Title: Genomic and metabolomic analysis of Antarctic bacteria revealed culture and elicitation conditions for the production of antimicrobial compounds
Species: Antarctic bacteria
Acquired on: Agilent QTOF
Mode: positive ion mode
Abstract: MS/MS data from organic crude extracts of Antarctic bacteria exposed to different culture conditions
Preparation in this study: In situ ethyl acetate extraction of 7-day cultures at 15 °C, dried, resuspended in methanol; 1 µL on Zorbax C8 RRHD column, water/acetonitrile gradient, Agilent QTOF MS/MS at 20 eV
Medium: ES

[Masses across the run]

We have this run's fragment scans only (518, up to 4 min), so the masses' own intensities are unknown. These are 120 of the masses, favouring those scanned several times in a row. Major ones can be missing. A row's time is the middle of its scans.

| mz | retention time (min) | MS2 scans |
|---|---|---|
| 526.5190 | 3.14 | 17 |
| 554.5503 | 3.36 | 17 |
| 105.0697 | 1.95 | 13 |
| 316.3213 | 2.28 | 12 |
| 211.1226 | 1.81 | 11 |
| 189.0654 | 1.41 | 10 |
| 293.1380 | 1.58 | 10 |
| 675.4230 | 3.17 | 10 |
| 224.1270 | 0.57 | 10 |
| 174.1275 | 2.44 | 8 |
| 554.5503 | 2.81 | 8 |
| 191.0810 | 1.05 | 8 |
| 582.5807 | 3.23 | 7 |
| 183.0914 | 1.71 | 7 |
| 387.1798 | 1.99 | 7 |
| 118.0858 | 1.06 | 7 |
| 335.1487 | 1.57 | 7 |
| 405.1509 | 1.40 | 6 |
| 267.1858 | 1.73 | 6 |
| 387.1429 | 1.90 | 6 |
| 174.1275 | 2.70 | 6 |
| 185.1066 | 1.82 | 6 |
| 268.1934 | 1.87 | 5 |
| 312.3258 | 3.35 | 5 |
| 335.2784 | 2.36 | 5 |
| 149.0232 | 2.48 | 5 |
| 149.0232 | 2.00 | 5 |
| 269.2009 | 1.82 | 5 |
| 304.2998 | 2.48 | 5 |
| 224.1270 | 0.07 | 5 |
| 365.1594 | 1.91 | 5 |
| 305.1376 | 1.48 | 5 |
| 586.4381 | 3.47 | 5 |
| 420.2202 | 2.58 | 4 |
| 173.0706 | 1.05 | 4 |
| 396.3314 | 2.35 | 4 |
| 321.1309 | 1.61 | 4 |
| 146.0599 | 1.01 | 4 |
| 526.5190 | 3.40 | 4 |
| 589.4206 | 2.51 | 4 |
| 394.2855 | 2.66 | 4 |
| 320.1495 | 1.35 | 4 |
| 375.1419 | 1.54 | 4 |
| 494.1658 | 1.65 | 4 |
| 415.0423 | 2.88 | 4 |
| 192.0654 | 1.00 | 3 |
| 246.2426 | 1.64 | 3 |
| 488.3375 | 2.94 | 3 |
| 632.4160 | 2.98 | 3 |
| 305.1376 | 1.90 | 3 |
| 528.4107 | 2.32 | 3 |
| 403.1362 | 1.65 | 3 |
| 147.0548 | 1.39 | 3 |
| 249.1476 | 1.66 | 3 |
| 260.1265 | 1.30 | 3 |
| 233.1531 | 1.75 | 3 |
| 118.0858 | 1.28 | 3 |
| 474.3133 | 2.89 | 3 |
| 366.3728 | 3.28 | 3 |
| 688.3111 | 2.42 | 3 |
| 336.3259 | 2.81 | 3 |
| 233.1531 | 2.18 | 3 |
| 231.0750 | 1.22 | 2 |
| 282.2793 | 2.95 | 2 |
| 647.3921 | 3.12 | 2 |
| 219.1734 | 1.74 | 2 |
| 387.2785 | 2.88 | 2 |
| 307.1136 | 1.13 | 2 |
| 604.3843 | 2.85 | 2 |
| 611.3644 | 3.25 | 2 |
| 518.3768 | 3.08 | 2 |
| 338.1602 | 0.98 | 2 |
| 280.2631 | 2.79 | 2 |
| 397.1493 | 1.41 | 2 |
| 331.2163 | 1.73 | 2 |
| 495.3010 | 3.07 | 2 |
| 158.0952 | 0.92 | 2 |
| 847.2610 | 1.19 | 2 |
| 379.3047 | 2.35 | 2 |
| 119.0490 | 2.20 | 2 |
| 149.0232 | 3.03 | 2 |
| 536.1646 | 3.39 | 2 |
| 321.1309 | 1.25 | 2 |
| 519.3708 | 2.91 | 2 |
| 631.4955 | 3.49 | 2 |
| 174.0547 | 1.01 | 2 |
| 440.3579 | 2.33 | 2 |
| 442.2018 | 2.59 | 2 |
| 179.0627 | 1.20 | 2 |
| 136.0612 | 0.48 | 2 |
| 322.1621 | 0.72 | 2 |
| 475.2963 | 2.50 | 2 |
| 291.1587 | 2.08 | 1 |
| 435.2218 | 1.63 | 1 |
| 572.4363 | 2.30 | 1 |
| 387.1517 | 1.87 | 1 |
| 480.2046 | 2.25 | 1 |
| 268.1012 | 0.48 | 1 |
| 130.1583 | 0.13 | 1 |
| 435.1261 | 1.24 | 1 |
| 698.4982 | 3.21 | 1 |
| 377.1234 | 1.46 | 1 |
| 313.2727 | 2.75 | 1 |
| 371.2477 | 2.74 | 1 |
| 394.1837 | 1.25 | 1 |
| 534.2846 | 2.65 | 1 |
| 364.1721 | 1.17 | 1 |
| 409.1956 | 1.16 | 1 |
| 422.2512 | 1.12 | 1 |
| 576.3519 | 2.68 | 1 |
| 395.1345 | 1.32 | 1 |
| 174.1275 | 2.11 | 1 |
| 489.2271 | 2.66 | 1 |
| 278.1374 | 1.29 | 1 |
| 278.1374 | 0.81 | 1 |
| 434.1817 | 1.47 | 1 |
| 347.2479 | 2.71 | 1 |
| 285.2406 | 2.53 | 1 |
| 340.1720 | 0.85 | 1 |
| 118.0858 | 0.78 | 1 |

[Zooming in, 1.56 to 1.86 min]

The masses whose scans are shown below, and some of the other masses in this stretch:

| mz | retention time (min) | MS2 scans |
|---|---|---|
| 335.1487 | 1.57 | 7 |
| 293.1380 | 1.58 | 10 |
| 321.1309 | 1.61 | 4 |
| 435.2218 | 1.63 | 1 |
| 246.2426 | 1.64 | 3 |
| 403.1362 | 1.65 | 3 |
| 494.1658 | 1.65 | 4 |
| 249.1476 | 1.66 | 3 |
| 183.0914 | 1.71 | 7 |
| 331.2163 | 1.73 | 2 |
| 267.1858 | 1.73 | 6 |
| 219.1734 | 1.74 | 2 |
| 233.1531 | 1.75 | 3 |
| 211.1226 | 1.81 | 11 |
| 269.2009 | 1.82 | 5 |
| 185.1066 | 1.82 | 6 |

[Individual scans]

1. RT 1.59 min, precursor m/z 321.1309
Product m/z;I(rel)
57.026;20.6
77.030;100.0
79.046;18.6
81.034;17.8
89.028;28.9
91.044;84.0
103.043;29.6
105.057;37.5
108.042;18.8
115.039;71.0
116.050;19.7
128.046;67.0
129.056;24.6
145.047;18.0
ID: Ion formula probably C17H21O6+. This scan alone may not settle the call. Much of the strong signal is not assigned to this ion.

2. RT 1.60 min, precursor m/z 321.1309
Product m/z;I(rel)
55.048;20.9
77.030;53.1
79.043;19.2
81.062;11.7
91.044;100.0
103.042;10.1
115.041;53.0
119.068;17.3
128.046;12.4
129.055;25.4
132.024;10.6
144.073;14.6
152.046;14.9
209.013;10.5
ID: Ion formula probably C17H21O6+. This scan alone may not settle the call. Much of the strong signal is not assigned to this ion.

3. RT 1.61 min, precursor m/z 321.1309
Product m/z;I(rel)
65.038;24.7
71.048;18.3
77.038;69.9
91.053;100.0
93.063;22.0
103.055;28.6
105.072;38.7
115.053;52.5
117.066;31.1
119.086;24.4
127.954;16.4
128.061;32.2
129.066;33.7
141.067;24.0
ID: Ion formula probably C17H21O6+.
Fragment ions:
65.038 = C5H5+
71.048 = C4H7O+
77.038 = C6H5+
91.053 = C7H7+
103.055 = C8H7+
115.053 = C9H7+
119.086 = C9H11+

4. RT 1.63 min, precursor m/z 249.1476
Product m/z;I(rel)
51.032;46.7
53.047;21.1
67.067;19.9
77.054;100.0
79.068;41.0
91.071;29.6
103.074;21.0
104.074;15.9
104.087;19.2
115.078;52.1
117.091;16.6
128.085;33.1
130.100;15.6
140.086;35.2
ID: Composition C15H21O3+; not identified further. This scan alone may not settle the call. Much of the strong signal is not assigned to this ion.

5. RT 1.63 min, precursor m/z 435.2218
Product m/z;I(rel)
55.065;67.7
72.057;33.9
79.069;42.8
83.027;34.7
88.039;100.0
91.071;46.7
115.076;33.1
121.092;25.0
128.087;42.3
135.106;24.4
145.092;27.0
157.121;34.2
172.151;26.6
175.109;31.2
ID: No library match. Formula: undetermined. By mass alone: 88.039 C3H6NO2+.

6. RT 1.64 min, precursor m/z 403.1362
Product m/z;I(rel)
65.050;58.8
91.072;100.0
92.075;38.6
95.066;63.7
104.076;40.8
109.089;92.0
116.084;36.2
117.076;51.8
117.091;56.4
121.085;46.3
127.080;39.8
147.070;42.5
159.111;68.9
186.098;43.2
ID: Ion formula probably C19H24NaO8+. This scan alone may not settle the call. Much of the strong signal is not assigned to this ion.

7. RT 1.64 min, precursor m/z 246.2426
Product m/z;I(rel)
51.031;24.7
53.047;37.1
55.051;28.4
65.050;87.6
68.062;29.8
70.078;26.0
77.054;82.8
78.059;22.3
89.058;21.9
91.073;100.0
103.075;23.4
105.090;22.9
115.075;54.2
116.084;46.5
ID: Ion formula probably C14H32NO2+. This scan alone may not settle the call. Much of the strong signal is not assigned to this ion.

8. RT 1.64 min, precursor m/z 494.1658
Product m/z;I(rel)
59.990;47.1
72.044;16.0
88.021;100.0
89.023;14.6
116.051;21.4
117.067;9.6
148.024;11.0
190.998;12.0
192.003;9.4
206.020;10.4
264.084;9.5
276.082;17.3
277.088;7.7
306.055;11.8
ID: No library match. Formula: undetermined. By mass alone: 72.044 C3H6NO+.

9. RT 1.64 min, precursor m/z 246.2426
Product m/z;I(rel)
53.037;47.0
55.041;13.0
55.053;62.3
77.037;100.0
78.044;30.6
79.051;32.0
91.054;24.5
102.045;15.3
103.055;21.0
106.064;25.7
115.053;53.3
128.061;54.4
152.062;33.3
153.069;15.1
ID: Ion formula probably C14H32NO2+. This scan alone may not settle the call.

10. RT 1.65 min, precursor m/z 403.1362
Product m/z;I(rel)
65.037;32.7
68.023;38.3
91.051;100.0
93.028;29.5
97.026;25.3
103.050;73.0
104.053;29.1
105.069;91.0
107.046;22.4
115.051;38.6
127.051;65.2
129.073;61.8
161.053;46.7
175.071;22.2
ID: Ion formula probably C19H24NaO8+. Another ion of the same compound would help confirm this.
Fragment ions:
97.026 = C3H6NaO2+
105.069 = C8H9+
107.046 = C5H8NaO+

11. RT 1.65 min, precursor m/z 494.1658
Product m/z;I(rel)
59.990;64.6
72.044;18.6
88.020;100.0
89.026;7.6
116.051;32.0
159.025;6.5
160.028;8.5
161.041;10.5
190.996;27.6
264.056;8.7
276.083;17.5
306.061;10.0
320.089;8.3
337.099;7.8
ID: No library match. Formula: undetermined. By mass alone: 72.044 C3H6NO+.

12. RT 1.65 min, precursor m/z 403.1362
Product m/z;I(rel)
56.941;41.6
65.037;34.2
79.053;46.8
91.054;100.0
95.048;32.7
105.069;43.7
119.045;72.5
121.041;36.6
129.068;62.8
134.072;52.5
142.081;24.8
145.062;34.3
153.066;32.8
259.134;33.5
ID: Ion formula probably C19H24NaO8+. This scan alone may not settle the call.
Fragment ions:
91.054 = C7H7+
105.069 = C8H9+
145.062 = C8H10NaO+
259.134 = C16H19O3+

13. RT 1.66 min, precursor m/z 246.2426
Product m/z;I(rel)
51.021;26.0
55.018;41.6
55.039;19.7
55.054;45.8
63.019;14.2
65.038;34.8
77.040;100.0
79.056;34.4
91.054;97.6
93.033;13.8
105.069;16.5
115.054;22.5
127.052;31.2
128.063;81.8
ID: Ion formula probably C14H32NO2+. This scan alone may not settle the call.

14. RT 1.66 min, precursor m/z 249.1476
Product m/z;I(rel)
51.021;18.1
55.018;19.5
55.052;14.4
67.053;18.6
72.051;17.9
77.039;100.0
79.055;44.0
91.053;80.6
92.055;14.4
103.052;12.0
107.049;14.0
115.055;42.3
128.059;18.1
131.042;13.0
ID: C15H21O3+; most likely C15H20O3 as [M+H]+. No structure assigned.
Fragment ions:
51.021 = C4H3+
55.018 = C3H3O+
67.053 = C5H7+
77.039 = C6H5+
79.055 = C6H7+
91.053 = C7H7+
107.049 = C7H7O+
115.055 = C9H7+

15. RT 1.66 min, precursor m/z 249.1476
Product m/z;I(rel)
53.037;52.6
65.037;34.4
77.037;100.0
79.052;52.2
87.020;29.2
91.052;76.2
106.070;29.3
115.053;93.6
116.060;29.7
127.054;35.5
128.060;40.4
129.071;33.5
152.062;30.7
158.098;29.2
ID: C15H21O3+; most likely C15H20O3 as [M+H]+. No structure assigned.

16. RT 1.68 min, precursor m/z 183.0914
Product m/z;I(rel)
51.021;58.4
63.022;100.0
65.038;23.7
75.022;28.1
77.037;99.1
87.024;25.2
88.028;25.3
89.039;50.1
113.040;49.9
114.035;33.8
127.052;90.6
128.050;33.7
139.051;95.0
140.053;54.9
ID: C12H11N2+; most likely C12H10N2 as [M+H]+. No structure assigned.
Fragment ions:
51.021 = C4H3+
63.022 = C5H3+
65.038 = C5H5+
77.037 = C6H5+
89.039 = C7H5+ (loss of C5H6N2)
113.040 = C9H5+ (loss of C3H6N2)
128.050 = C9H6N+ (loss of C3H5N)
Possible structures for C12H10N2 [M+H]+ (probability):
7% 5,10-dihydrophenazine, c1ccc2c(c1)Nc1ccccc1N2
5% 9H-carbazol-3-amine, Nc1ccc2[nH]c3ccccc3c2c1
88% not listed

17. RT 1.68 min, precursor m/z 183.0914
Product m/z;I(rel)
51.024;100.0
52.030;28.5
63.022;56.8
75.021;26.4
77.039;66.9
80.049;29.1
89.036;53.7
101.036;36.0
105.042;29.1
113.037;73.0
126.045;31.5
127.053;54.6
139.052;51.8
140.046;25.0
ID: C12H11N2+; most likely C12H10N2 as [M+H]+. No structure assigned.
Fragment ions:
51.024 = C4H3+
63.022 = C5H3+
77.039 = C6H5+
80.049 = C5H6N+
113.037 = C9H5+ (loss of C3H6N2)
127.053 = C10H7+ (loss of C2H4N2)
139.052 = C11H7+ (loss of CH4N2)
Possible structures for C12H10N2 [M+H]+ (probability):
7% 5,10-dihydrophenazine, c1ccc2c(c1)Nc1ccccc1N2
5% 9H-carbazol-3-amine, Nc1ccc2[nH]c3ccccc3c2c1
88% not listed

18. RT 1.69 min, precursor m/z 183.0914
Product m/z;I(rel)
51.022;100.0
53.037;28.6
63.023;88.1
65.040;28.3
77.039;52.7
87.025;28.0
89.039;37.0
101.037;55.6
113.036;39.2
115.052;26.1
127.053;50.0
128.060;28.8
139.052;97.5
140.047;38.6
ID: C12H11N2+; most likely C12H10N2 as [M+H]+. No structure assigned.
Fragment ions:
51.022 = C4H3+
63.023 = C5H3+
77.039 = C6H5+
89.039 = C7H5+ (loss of C5H6N2)
101.037 = C8H5+ (loss of C4H6N2)
127.053 = C10H7+ (loss of C2H4N2)
Possible structures for C12H10N2 [M+H]+ (probability):
7% 5,10-dihydrophenazine, c1ccc2c(c1)Nc1ccccc1N2
5% 9H-carbazol-3-amine, Nc1ccc2[nH]c3ccccc3c2c1
88% not listed

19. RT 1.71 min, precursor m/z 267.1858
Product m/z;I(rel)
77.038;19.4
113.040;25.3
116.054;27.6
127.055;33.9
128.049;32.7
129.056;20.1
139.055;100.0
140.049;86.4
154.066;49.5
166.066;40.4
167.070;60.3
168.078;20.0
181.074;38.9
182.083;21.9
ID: Likely calcium adduct ion: CaC14H29NO+.

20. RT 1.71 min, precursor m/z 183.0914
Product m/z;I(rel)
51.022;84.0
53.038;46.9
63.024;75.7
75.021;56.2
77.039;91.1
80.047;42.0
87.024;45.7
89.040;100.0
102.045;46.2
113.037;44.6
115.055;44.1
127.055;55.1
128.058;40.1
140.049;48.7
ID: C12H11N2+; most likely C12H10N2 as [M+H]+. No structure assigned.
Fragment ions:
51.022 = C4H3+
53.038 = C4H5+
63.024 = C5H3+
77.039 = C6H5+
113.037 = C9H5+ (loss of C3H6N2)
115.055 = C9H7+ (loss of C3H4N2)
127.055 = C10H7+ (loss of C2H4N2)
140.049 = C10H6N+ (loss of C2H5N)
Possible structures for C12H10N2 [M+H]+ (probability):
7% 5,10-dihydrophenazine, c1ccc2c(c1)Nc1ccccc1N2
5% 9H-carbazol-3-amine, Nc1ccc2[nH]c3ccccc3c2c1
88% not listed

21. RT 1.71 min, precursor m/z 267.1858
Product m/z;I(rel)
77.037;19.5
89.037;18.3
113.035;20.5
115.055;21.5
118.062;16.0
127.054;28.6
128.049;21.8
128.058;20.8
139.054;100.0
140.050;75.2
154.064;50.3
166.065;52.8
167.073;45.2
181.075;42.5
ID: Likely calcium adduct ion: CaC14H29NO+.

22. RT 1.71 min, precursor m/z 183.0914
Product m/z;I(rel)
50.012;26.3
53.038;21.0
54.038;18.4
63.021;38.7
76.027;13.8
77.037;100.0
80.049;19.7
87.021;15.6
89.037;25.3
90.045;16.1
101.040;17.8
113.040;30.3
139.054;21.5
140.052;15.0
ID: C12H11N2+; most likely C12H10N2 as [M+H]+. No structure assigned.
Fragment ions:
53.038 = C4H5+
63.021 = C5H3+
77.037 = C6H5+
80.049 = C5H6N+
89.037 = C7H5+ (loss of C5H6N2)
113.040 = C9H5+ (loss of C3H6N2)
139.054 = C11H7+ (loss of CH4N2)

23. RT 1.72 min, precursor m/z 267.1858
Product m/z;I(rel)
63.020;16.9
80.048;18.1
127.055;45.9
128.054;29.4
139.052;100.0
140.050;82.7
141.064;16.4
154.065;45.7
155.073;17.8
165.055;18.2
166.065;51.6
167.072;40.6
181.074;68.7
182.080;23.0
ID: Likely calcium adduct ion: CaC14H29NO+.

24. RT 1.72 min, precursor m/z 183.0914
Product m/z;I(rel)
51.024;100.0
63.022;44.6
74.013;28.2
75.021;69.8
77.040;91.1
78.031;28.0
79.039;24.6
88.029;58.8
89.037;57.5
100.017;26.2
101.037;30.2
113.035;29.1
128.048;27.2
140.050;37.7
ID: C12H11N2+; most likely C12H10N2 as [M+H]+. No structure assigned.
Fragment ions:
51.024 = C4H3+
63.022 = C5H3+
89.037 = C7H5+ (loss of C5H6N2)
101.037 = C8H5+ (loss of C4H6N2)
128.048 = C9H6N+ (loss of C3H5N)
140.050 = C10H6N+ (loss of C2H5N)
Possible structures for C12H10N2 [M+H]+ (probability):
7% 5,10-dihydrophenazine, c1ccc2c(c1)Nc1ccccc1N2
5% 9H-carbazol-3-amine, Nc1ccc2[nH]c3ccccc3c2c1
88% not listed

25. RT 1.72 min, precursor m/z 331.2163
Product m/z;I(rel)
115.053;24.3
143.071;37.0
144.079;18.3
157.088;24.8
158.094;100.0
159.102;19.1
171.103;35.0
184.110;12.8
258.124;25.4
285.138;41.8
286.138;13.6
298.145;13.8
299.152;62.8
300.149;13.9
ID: [M]+ of C23H27N2; best candidate, uncertain: CN1C(=CC2=[N+](C)c3ccccc3C2(C)C)C(C)(C)c2ccccc21.
Fragment ions:
115.053 = C9H7+
144.079 = C10H10N+
158.094 = C11H12N+
184.110 = C13H14N+
Possible structures for C23H27N2 [M]+ (probability):
59% CN1C(=CC2=[N+](C)c3ccccc3C2(C)C)C(C)(C)c2ccccc21
41% not listed

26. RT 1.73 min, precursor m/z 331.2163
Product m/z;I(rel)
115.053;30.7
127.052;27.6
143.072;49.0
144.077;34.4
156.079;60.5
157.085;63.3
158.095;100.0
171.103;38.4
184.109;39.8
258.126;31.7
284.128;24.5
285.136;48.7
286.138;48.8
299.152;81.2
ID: [M]+ of C23H27N2; best candidate, uncertain: CN1C(=CC2=[N+](C)c3ccccc3C2(C)C)C(C)(C)c2ccccc21. Much of the strong signal is not assigned to this ion.

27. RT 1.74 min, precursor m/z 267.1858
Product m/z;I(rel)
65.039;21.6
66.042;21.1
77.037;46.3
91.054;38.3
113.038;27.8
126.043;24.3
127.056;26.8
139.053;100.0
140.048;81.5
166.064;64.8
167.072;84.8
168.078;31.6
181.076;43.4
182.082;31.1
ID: Likely calcium adduct ion: CaC14H29NO+.

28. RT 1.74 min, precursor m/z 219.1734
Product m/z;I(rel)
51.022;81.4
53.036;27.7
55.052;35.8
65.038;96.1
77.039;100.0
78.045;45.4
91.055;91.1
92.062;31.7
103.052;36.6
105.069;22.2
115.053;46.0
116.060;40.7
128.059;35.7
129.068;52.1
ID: Composition C15H23O+; not identified further.
Fragment ions:
51.022 = C4H3+
65.038 = C5H5+
77.039 = C6H5+
91.055 = C7H7+
103.052 = C8H7+
105.069 = C8H9+
115.053 = C9H7+

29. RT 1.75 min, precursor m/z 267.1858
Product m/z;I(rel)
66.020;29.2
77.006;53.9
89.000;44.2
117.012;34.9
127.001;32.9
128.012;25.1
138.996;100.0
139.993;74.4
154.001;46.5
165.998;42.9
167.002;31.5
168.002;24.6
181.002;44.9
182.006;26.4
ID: Ion formula probably C18H23N2+. This scan alone may not settle the call. Much of the strong signal is not assigned to this ion.

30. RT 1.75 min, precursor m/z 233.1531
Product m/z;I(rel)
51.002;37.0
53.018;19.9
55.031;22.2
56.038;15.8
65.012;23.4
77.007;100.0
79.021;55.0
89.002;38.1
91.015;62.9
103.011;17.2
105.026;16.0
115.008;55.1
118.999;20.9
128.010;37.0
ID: Composition C15H21O2+; not identified further. This scan alone may not settle the call. Much of the strong signal is not assigned to this ion.

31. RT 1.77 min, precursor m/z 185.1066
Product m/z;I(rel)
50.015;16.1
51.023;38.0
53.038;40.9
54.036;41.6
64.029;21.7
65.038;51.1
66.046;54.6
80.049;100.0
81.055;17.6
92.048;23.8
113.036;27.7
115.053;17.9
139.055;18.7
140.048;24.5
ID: C12H13N2+; most likely C12H12N2 as [M+H]+. No structure assigned.
Fragment ions:
51.023 = C4H3+
53.038 = C4H5+
65.038 = C5H5+
80.049 = C5H6N+
92.048 = C6H6N+ (loss of C6H7N)
115.053 = C9H7+ (loss of C3H6N2)
139.055 = C11H7+ (loss of CH6N2)
140.048 = C10H6N+ (loss of C2H7N)

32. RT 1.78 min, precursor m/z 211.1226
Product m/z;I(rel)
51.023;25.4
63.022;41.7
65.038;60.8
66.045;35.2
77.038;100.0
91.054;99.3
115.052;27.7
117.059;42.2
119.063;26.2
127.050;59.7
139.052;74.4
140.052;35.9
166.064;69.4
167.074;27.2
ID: C14H15N2+; most likely C14H14N2 as [M+H]+. No structure assigned.
Fragment ions:
51.023 = C4H3+
63.022 = C5H3+
65.038 = C5H5+
77.038 = C6H5+
91.054 = C7H7+
139.052 = C11H7+ (loss of C3H8N2)
166.064 = C12H8N+ (loss of C2H7N)
Possible structures for C14H14N2 [M+H]+ (probability):
7% N,N-diphenylaziridin-1-amine, c1ccc(N(c2ccccc2)N2CC2)cc1
5% 2-ethenyl-1,1-diphenylhydrazine, C=CNN(c1ccccc1)c1ccccc1
88% not listed

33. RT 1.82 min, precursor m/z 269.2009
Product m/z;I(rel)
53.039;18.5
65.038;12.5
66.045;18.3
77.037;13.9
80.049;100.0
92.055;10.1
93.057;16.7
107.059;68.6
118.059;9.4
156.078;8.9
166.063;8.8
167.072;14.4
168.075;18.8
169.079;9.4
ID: Likely 6PPD, CC(C)CC(C)Nc1ccc(Nc2ccccc2)cc1 (C18H24N2, [M+H]+). Likely class: Organonitrogen compounds.
Fragment ions:
53.039 = C4H5+
65.038 = C5H5+
77.037 = C6H5+ phenyl
80.049 = C5H6N+
107.059 = C6H7N2+
Possible structures for C18H24N2 [M+H]+ (probability):
87% 6PPD, CC(C)CC(C)Nc1ccc(Nc2ccccc2)cc1
4% 4-N-hexan-2-yl-1-N-phenylbenzene-1,4-diamine, CCCCC(C)Nc1ccc(Nc2ccccc2)cc1
9% not listed

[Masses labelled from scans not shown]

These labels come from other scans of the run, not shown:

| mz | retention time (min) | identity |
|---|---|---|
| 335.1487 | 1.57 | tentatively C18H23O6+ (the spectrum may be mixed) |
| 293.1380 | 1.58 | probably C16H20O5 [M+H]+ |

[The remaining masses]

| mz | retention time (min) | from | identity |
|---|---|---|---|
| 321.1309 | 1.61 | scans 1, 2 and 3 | tentatively C17H21O6+ (the spectrum may be mixed) |
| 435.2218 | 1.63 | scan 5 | no label |
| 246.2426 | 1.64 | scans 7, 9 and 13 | tentatively C14H32NO2+ (the spectrum may be mixed) |
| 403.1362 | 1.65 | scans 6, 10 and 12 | tentatively C19H24NaO8+ (the spectrum may be mixed) |
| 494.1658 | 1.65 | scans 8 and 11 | no label |
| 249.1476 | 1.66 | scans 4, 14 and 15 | probably C15H20O3 [M+H]+ |
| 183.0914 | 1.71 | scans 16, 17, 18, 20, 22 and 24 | probably C12H10N2 [M+H]+ |
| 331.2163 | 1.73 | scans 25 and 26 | tentatively CN1C(=CC2=[N+](C)c3ccccc3C2(C)C)C(C)(C)c2ccccc21, C23H27N2 [M]+, usually a lab contaminant |
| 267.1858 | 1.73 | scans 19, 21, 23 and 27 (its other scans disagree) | probably a calcium adduct ion |
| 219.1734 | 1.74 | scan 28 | C15H23O+ |
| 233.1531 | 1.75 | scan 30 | probably C15H21O2+ (the spectrum may be mixed) |
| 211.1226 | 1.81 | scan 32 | probably C14H14N2 [M+H]+ |
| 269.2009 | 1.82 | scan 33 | likely 6PPD, C18H24N2 [M+H]+, usually a lab contaminant |
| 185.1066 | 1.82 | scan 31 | probably C12H12N2 [M+H]+ |